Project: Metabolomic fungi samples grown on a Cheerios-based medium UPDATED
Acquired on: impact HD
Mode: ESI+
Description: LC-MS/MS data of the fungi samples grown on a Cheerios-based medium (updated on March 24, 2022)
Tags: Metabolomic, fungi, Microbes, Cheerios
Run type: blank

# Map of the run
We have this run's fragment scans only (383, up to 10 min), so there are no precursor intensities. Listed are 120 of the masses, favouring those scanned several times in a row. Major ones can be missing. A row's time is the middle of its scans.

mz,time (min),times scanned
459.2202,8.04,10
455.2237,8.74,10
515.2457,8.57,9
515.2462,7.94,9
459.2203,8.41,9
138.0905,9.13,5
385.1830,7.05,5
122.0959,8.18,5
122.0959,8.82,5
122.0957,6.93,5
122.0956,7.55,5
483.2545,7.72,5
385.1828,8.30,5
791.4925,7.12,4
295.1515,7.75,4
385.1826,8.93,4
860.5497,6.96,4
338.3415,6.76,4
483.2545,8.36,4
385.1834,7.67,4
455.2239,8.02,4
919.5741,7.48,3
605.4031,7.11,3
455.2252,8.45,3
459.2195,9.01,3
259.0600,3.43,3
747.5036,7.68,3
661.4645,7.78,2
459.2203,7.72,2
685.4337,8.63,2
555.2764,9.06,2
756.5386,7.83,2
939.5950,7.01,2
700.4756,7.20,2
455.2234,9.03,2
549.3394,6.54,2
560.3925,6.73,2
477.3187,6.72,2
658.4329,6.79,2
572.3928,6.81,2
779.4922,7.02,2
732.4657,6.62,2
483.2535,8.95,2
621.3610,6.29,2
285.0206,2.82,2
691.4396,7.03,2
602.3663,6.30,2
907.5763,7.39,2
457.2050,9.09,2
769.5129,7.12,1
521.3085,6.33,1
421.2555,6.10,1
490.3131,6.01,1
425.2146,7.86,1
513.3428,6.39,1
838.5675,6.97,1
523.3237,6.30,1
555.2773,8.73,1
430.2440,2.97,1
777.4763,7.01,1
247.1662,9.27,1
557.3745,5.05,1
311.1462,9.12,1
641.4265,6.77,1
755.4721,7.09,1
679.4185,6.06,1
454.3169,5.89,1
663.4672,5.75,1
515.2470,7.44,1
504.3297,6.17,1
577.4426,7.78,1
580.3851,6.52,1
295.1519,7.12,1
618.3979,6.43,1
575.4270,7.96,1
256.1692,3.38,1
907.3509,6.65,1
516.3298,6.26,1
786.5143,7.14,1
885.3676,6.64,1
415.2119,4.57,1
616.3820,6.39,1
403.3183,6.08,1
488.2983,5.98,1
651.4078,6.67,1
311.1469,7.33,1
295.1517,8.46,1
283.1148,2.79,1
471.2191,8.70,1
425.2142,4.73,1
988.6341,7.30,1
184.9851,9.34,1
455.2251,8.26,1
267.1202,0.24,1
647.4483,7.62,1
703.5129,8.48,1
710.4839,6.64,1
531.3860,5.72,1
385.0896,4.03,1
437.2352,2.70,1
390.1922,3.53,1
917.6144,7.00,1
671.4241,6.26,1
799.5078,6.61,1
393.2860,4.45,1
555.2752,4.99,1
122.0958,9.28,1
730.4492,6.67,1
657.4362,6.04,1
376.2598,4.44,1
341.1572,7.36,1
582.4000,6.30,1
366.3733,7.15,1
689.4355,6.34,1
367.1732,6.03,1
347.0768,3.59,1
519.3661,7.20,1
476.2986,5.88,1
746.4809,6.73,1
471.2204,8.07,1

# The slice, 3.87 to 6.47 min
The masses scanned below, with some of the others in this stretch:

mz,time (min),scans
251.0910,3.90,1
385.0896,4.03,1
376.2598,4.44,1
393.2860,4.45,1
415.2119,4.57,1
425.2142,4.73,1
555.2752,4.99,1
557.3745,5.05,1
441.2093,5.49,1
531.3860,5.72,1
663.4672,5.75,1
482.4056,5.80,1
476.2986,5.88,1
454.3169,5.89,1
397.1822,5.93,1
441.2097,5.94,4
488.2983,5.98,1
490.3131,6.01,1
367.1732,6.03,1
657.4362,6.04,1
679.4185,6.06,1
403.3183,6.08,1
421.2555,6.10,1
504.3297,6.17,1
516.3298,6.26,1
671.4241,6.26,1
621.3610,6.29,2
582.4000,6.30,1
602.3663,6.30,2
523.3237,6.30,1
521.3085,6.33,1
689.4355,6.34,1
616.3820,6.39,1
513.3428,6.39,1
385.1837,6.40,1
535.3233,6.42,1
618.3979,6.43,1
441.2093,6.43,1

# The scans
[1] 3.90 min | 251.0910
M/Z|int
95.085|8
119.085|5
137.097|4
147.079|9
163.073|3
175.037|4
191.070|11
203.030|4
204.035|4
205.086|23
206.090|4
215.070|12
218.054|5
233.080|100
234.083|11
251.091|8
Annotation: Likely Citrinin, CC1=C2C(=COC(C)C2C)C(=O)C(C(=O)O)=C1O or a close isomer (C13H14O5, [M+H]+). Confidence 0.83.
Structure candidates for C13H14O5 [M+H]+, most likely first: Citrinin, CC1=C2C(=COC(C)C2C)C(=O)C(C(=O)O)=C1O: 50% | something else: 50%
Peaks: 251.091 C13H15O5+ (precursor) | 233.080 C13H13O4+ | 215.070 C13H11O3+ | 205.086 C12H13O3+ | 191.070 C11H11O3+ | 175.037 C10H7O3+ | 147.079 C10H11O+ | 119.085 C9H11+ | 95.085 C7H11+

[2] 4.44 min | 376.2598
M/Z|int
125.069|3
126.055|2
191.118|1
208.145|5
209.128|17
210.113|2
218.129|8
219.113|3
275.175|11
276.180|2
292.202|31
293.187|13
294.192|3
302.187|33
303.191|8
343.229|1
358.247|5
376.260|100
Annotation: Likely CC(C)(C)C(=O)Nc1cc(NC(=O)C(C)(C)C)cc(NC(=O)C(C)(C)C)c1 (C21H33N3O3, [M+H]+). Confidence 0.71.
Structure candidates for C21H33N3O3 [M+H]+, most likely first: CC(C)(C)C(=O)Nc1cc(NC(=O)C(C)(C)C)cc(NC(=O)C(C)(C)C)c1: 71% | something else: 29%
Peaks: 376.260 C21H34N3O3+ (precursor) | 358.247 C21H32N3O2+ | 302.187 C17H24N3O2+ | 292.202 C16H26N3O2+ | 275.175 C16H23N2O2+ | 219.113 C12H15N2O2+ | 218.129 C12H16N3O+ | 210.113 C11H16NO3+ | 209.128 C11H17N2O2+ | 126.055 C6H8NO2+

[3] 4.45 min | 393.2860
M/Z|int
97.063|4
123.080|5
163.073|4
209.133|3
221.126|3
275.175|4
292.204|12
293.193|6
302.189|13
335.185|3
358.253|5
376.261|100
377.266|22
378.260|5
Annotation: Appears at about the same time as scan 2, and together they fit one molecule, C21H33N3O3, as [M+H]+ there and [M+NH4]+ here. [M+NH4]+ of C21H33N3O3; best candidate, uncertain: CC(C)(C)C(=O)Nc1cc(NC(=O)C(C)(C)C)cc(NC(=O)C(C)(C)C)c1. Confidence 0.65. Likely class: Benzene and substituted derivatives.
Structure candidates for C21H33N3O3 [M+NH4]+, most likely first: CC(C)(C)C(=O)Nc1cc(NC(=O)C(C)(C)C)cc(NC(=O)C(C)(C)C)c1: 65% | N-[3,5-bis(2-methylbutanoylamino)phenyl]-2-methylbutanamide, CCC(C)C(=O)Nc1cc(NC(=O)C(C)CC)cc(NC(=O)C(C)CC)c1: 5% | something else: 30%
Peaks: 376.261 C21H34N3O3+ | 302.189 C19H26O3+• | 292.204 C18H28O3+• | 123.080 C8H11O+

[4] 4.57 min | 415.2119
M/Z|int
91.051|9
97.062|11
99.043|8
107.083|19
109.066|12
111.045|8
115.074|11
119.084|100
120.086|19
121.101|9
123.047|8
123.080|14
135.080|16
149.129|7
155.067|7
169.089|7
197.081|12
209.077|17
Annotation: Likely formula C24H30O6 ([M+H]+, ion C24H31O6+). Confidence 0.80.
Structure candidates, most likely first: COCC(Cc1ccc(OC)c(OC)c1)C(COC)Cc1cc(OC)c2c(c1)OCO2 as [M+H-H2O]+: 14% | Dimethyldibenzylidene sorbitol, Cc1ccc(C2OC3COC(c4ccc(C)c(C)c4)OC3C(C(O)CO)O2)cc1C as [M+H]+: 3% | something else: 83%
Peaks: 135.080 C9H11O+ | 123.080 C8H11O+ | 121.101 C9H13+ | 119.084 C9H11+ | 115.074 C6H11O2+ | 111.045 C6H7O2+ | 109.066 C7H9O+ | 99.043 C5H7O2+

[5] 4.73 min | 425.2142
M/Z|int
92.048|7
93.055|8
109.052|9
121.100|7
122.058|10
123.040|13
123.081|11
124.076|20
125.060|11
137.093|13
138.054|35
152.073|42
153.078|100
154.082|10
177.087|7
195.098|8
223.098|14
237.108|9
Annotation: Best ion formula, uncertain: C20H34NaO8+. This spectrum alone may not be enough to confirm it. Some main peaks are unassigned, so the spectrum may be mixed.

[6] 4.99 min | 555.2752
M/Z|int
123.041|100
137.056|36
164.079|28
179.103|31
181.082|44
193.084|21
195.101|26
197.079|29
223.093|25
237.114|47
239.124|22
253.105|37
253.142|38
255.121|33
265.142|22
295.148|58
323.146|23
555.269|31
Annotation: No annotation.

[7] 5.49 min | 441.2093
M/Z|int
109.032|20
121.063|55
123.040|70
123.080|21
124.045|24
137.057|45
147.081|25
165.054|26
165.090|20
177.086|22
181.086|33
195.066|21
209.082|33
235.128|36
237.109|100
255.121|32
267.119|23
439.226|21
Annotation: Unknown.

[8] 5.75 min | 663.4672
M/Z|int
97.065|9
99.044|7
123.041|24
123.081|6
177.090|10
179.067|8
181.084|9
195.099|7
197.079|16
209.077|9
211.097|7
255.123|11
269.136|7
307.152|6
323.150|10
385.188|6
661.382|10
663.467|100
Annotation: Low-mass fragments fit 123.081 C8H11O+, 99.044 C5H7O2+. Candidate ion formulas, none certain: C33H68NaO11+ 0.09.

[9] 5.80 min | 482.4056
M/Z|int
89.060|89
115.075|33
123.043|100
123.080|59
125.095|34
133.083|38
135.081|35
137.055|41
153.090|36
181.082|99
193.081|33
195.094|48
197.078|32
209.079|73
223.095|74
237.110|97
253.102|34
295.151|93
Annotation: Best ion formula, uncertain: C25H56NO7+. This spectrum alone may not be enough to confirm it.

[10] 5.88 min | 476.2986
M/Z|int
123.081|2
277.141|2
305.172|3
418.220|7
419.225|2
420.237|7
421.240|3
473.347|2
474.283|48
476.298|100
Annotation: Best ion formula, uncertain: C25H43NNaO6+. This scan alone may not settle the call.

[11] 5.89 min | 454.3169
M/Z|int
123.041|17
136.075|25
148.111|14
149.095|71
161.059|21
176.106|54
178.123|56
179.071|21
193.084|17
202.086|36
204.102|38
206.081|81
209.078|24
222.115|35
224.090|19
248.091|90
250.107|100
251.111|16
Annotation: Best ion formula, uncertain: C25H44NO6+. Another ion of the same compound would help confirm this. Confidence 0.70.
Peaks: 248.091 C13H14NO4+ | 224.090 C11H14NO4+ | 206.081 C11H12NO3+ | 204.102 C12H14NO2+ | 202.086 C12H12NO2+ | 178.123 C11H16NO+ | 176.106 C11H14NO+ | 161.059 C10H9O2+ | 149.095 C10H13O+ | 148.111 C10H14N+ | 136.075 C8H10NO+

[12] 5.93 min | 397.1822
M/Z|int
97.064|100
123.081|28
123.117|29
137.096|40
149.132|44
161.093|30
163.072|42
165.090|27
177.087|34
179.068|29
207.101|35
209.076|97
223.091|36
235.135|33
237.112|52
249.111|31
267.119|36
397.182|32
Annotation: Low-mass fragments fit 149.132 C11H17+, 123.117 C9H15+, 123.081 C8H11O+.

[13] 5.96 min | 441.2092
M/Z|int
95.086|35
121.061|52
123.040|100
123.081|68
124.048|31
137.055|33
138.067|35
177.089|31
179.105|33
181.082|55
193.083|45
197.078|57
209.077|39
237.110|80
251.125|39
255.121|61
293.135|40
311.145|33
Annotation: Best ion formula, uncertain: C22H33O9+. This scan alone may not settle the call. Some main peaks are unassigned, so the spectrum may be mixed.

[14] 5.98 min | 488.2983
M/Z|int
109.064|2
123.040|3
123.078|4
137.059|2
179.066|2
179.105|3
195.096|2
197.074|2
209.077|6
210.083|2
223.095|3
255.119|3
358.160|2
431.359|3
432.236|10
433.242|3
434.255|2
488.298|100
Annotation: Best ion formula, uncertain: C26H43NNaO6+. Confidence 0.62.
Peaks: 488.298 C26H43NNaO6+ (precursor) | 433.242 C22H36NNaO6+• | 432.236 C22H35NNaO6+ | 358.160 C18H25NNaO5+ | 179.105 C11H15O2+ | 123.078 C6H12NaO+ | 109.064 C7H9O+

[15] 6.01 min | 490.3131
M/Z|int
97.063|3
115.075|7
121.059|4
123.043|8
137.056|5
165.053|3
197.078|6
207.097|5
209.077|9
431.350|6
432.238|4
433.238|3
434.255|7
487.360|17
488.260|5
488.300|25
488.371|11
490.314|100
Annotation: Unknown.

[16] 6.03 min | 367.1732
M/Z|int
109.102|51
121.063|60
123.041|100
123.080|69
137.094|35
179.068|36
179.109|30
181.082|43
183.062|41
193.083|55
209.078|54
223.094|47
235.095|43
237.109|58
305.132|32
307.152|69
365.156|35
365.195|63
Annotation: Best ion formula, uncertain: C17H28NaO7+. This spectrum alone may not be enough to confirm it. Confidence 0.70.
Peaks: 307.152 C15H24NaO5+ | 183.062 C7H12NaO4+ | 137.094 C7H14NaO+ | 123.080 C8H11O+ | 121.063 C6H10NaO+ | 109.102 C8H13+

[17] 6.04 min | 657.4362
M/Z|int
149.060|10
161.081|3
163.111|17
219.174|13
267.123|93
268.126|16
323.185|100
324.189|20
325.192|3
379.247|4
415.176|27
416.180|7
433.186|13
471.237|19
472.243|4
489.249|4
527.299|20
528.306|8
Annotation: [M+H]+ of C39H60O8; best candidate, uncertain: CC(C)(C)c1cc(CCC(=O)OCC(CO)(CO)COC(=O)CCc2cc(C(C)(C)C)c(O)c(C(C)(C)C)c2)cc(C(C)(C)C)c1O. Confidence 0.65.
Structure candidates for C39H60O8 [M+H]+, most likely first: CC(C)(C)c1cc(CCC(=O)OCC(CO)(CO)COC(=O)CCc2cc(C(C)(C)C)c(O)c(C(C)(C)C)c2)cc(C(C)(C)C)c1O: 65% | CC(C)(C)c1cc(CCC(=O)OCC(C)(COC(=O)CCc2cc(C(C)(C)C)c(O)c(C(C)(C)C)c2)C(O)O)cc(C(C)(C)C)c1O: 7% | something else: 28%
Peaks: 527.299 C31H43O7+ | 489.249 C27H37O8+ | 471.237 C27H35O7+ | 433.186 C23H29O8+ | 415.176 C23H27O7+ | 379.247 C22H35O5+ | 323.185 C18H27O5+ | 219.174 C15H23O+ | 163.111 C11H15O+ | 149.060 C9H9O2+

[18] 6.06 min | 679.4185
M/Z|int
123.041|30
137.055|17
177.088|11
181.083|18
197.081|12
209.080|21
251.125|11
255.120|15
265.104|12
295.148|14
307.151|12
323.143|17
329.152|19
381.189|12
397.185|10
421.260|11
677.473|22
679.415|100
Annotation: Comes out with scan 17, and the two masses fit one molecule, C39H60O8, as [M+H]+ there and [M+Na]+ here. [M+Na]+ of C39H60O8; best candidate, uncertain: CC(C)(C)c1cc(CCC(=O)OCC(CO)(CO)COC(=O)CCc2cc(C(C)(C)C)c(O)c(C(C)(C)C)c2)cc(C(C)(C)C)c1O. Another ion of the same compound would help confirm this. Confidence 0.59.
Peaks: 679.415 C39H60NaO8+ (precursor) | 421.260 C24H37O6+ | 323.143 C24H19O+ | 295.148 C23H19+ | 251.125 C12H20NaO4+ | 177.088 C9H14NaO2+

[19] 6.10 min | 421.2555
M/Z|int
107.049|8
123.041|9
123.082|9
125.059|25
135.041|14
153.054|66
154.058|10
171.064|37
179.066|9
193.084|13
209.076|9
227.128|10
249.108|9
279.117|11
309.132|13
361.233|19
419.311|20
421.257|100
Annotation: Losses from the precursor: C2H4O2 to 361.233.

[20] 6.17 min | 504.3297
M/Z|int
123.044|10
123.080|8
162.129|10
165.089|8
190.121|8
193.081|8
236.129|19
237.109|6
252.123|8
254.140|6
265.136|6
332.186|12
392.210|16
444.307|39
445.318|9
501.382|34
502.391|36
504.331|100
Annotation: Losses from the precursor: C2H4O2 to 444.307. Low-mass fragments fit 162.129 C11H16N+.

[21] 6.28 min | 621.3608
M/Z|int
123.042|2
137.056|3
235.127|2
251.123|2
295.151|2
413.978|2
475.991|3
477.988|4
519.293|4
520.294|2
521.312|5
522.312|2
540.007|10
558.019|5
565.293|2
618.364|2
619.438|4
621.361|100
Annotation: Best ion formula, uncertain: C34H53O10+. This spectrum alone may not be enough to confirm it.

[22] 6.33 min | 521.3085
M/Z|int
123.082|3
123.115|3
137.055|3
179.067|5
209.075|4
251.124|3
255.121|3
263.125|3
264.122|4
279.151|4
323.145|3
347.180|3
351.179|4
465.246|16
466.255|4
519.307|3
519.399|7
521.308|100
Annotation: Likely formula C27H46O8 ([M+Na]+, ion C27H46NaO8+). This scan alone may not settle the call. Confidence 0.80.
Peaks: 521.308 C27H46NaO8+ (precursor) | 466.255 C23H39NaO8+• | 465.246 C23H38NaO8+ | 347.180 C18H28NaO5+ | 323.145 C15H24NaO6+ | 263.125 C13H20NaO4+ | 251.124 C12H20NaO4+

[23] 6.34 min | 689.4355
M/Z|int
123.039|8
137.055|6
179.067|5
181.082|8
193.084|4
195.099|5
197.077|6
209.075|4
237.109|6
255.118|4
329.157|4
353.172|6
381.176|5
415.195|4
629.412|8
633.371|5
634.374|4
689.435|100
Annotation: Losses from the precursor: C4H8 to 633.371, C2H4O2 to 629.412.

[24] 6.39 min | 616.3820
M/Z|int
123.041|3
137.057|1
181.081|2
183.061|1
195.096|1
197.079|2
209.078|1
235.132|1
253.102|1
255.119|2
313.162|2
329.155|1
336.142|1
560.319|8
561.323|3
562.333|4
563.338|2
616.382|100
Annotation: Losses from the precursor: C4H8 to 560.319.

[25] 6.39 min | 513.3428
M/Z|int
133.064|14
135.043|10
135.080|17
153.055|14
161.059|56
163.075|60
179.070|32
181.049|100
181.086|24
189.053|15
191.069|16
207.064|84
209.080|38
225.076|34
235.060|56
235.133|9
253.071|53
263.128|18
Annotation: Likely formula C28H48O8 ([M+H]+, ion C28H49O8+). Confidence 0.85.
Peaks: 263.128 C15H19O4+ | 253.071 C12H13O6+ | 235.133 C14H19O3+ | 235.060 C12H11O5+ | 225.076 C11H13O5+ | 207.064 C11H11O4+ | 191.069 C11H11O3+ | 189.053 C11H9O3+ | 181.049 C9H9O4+ | 163.075 C10H11O2+ | 161.059 C10H9O2+ | 153.055 C8H9O3+ | 135.080 C9H11O+ | 135.043 C8H7O2+ | 133.064 C9H9O+

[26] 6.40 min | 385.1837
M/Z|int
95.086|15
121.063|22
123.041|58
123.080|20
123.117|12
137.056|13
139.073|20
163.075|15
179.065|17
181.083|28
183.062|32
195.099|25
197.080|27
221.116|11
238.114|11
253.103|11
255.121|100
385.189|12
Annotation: Low-mass fragments fit 123.117 C9H15+, 95.086 C7H11+. Candidate ion formulas, none certain: C17H30NaO8+ 0.18.

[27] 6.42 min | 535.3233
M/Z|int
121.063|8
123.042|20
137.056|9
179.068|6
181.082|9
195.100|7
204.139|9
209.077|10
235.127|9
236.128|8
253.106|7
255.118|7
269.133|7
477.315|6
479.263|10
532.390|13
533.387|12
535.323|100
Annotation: Elutes with scan 25, and together they fit one molecule, C28H48O8, as [M+H]+ there and [M+Na]+ here. So this ion is probably C28H48NaO8+.
Peaks: 535.323 C28H48NaO8+ (precursor) | 479.263 C24H40NaO8+ | 477.315 C26H46NaO6+ | 121.063 C6H10NaO+

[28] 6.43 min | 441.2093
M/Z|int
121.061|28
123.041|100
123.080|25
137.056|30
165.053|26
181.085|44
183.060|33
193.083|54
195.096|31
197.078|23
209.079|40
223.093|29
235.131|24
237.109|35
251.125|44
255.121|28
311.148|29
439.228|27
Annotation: Likely formula C20H34O9 ([M+Na]+, ion C20H34NaO9+). This scan alone may not settle the call. Confidence 0.81.
Peaks: 223.093 C10H16NaO4+ | 165.053 C7H10NaO3+ | 123.080 C8H11O+ | 121.061 C6H10NaO+

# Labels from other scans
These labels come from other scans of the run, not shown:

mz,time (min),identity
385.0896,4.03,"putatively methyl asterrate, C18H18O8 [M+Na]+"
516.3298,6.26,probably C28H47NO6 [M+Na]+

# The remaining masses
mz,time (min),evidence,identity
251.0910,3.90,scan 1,"likely Citrinin or an isomer, C13H14O5 [M+H]+"
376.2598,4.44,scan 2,"likely CC(C)(C)C(=O)Nc1cc(NC(=O)C(C)(C)C)cc(NC(=O)C(C)(C)C)c1, C21H33N3O3 [M+H]+, usually a lab contaminant"
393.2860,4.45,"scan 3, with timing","probably [M+NH4]+ of the molecule that gives 376.2598 (C21H33N3O3), usually a lab contaminant"
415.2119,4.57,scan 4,probably C24H30O6 [M+H]+
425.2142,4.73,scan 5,tentatively C20H34NaO8+ (the spectrum may be mixed)
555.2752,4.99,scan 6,not assigned
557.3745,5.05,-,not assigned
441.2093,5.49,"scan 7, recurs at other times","not assigned (perhaps background, or a peak's tail)"
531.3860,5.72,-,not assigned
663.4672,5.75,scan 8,not assigned
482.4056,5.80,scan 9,tentatively C25H56NO7+
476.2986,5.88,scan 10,tentatively C25H43NNaO6+
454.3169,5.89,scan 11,tentatively C25H44NO6+
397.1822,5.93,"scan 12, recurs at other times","not assigned (perhaps background, or a peak's tail)"
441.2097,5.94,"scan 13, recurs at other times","tentatively C22H33O9+ (the spectrum may be mixed) (perhaps background, or a peak's tail)"
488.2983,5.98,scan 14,tentatively C26H43NNaO6+
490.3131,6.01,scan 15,not assigned
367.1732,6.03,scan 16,tentatively C17H28NaO7+
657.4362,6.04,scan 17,"tentatively CC(C)(C)c1cc(CCC(=O)OCC(CO)(CO)COC(=O)CCc2cc(C(C)(C)C)c(O)c(C(C)(C)C)c2)cc(C(C)(C)C)c1O, C39H60O8 [M+H]+, usually a lab contaminant"
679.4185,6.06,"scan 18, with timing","probably [M+Na]+ of the molecule that gives 657.4362 (C39H60O8), usually a lab contaminant"
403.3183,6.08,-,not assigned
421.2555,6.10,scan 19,not assigned
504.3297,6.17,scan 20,not assigned
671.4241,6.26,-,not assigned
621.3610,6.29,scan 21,tentatively C34H53O10+
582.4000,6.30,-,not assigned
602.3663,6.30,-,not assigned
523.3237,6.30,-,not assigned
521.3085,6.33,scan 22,probably C27H46O8 [M+Na]+
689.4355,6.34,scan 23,not assigned
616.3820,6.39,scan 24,not assigned
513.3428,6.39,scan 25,probably C28H48O8 [M+H]+
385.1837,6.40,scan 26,not assigned
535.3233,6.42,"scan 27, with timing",probably [M+Na]+ of the molecule that gives 513.3428 (C28H48O8)
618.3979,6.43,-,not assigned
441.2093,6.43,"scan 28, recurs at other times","probably C20H34O9 [M+Na]+ (perhaps background, or a peak's tail)"

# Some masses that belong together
- At 4.44 min, 2 masses probably come from one molecule, likely CC(C)(C)C(=O)Nc1cc(NC(=O)C(C)(C)C)cc(NC(=O)C(C)(C)C)c1 (C21H33N3O3), usually a lab contaminant: 376.2598 [M+H]+ and 393.2860 [M+NH4]+.
- At 6.04 min, 2 masses probably come from one molecule, tentatively CC(C)(C)c1cc(CCC(=O)OCC(CO)(CO)COC(=O)CCc2cc(C(C)(C)C)c(O)c(C(C)(C)C)c2)cc(C(C)(C)C)c1O (C39H60O8), usually a lab contaminant: 657.4362 [M+H]+ and 679.4185 [M+Na]+.
- At 6.39 min, 2 masses probably come from one molecule, C28H48O8: 513.3428 [M+H]+ and 535.3233 [M+Na]+.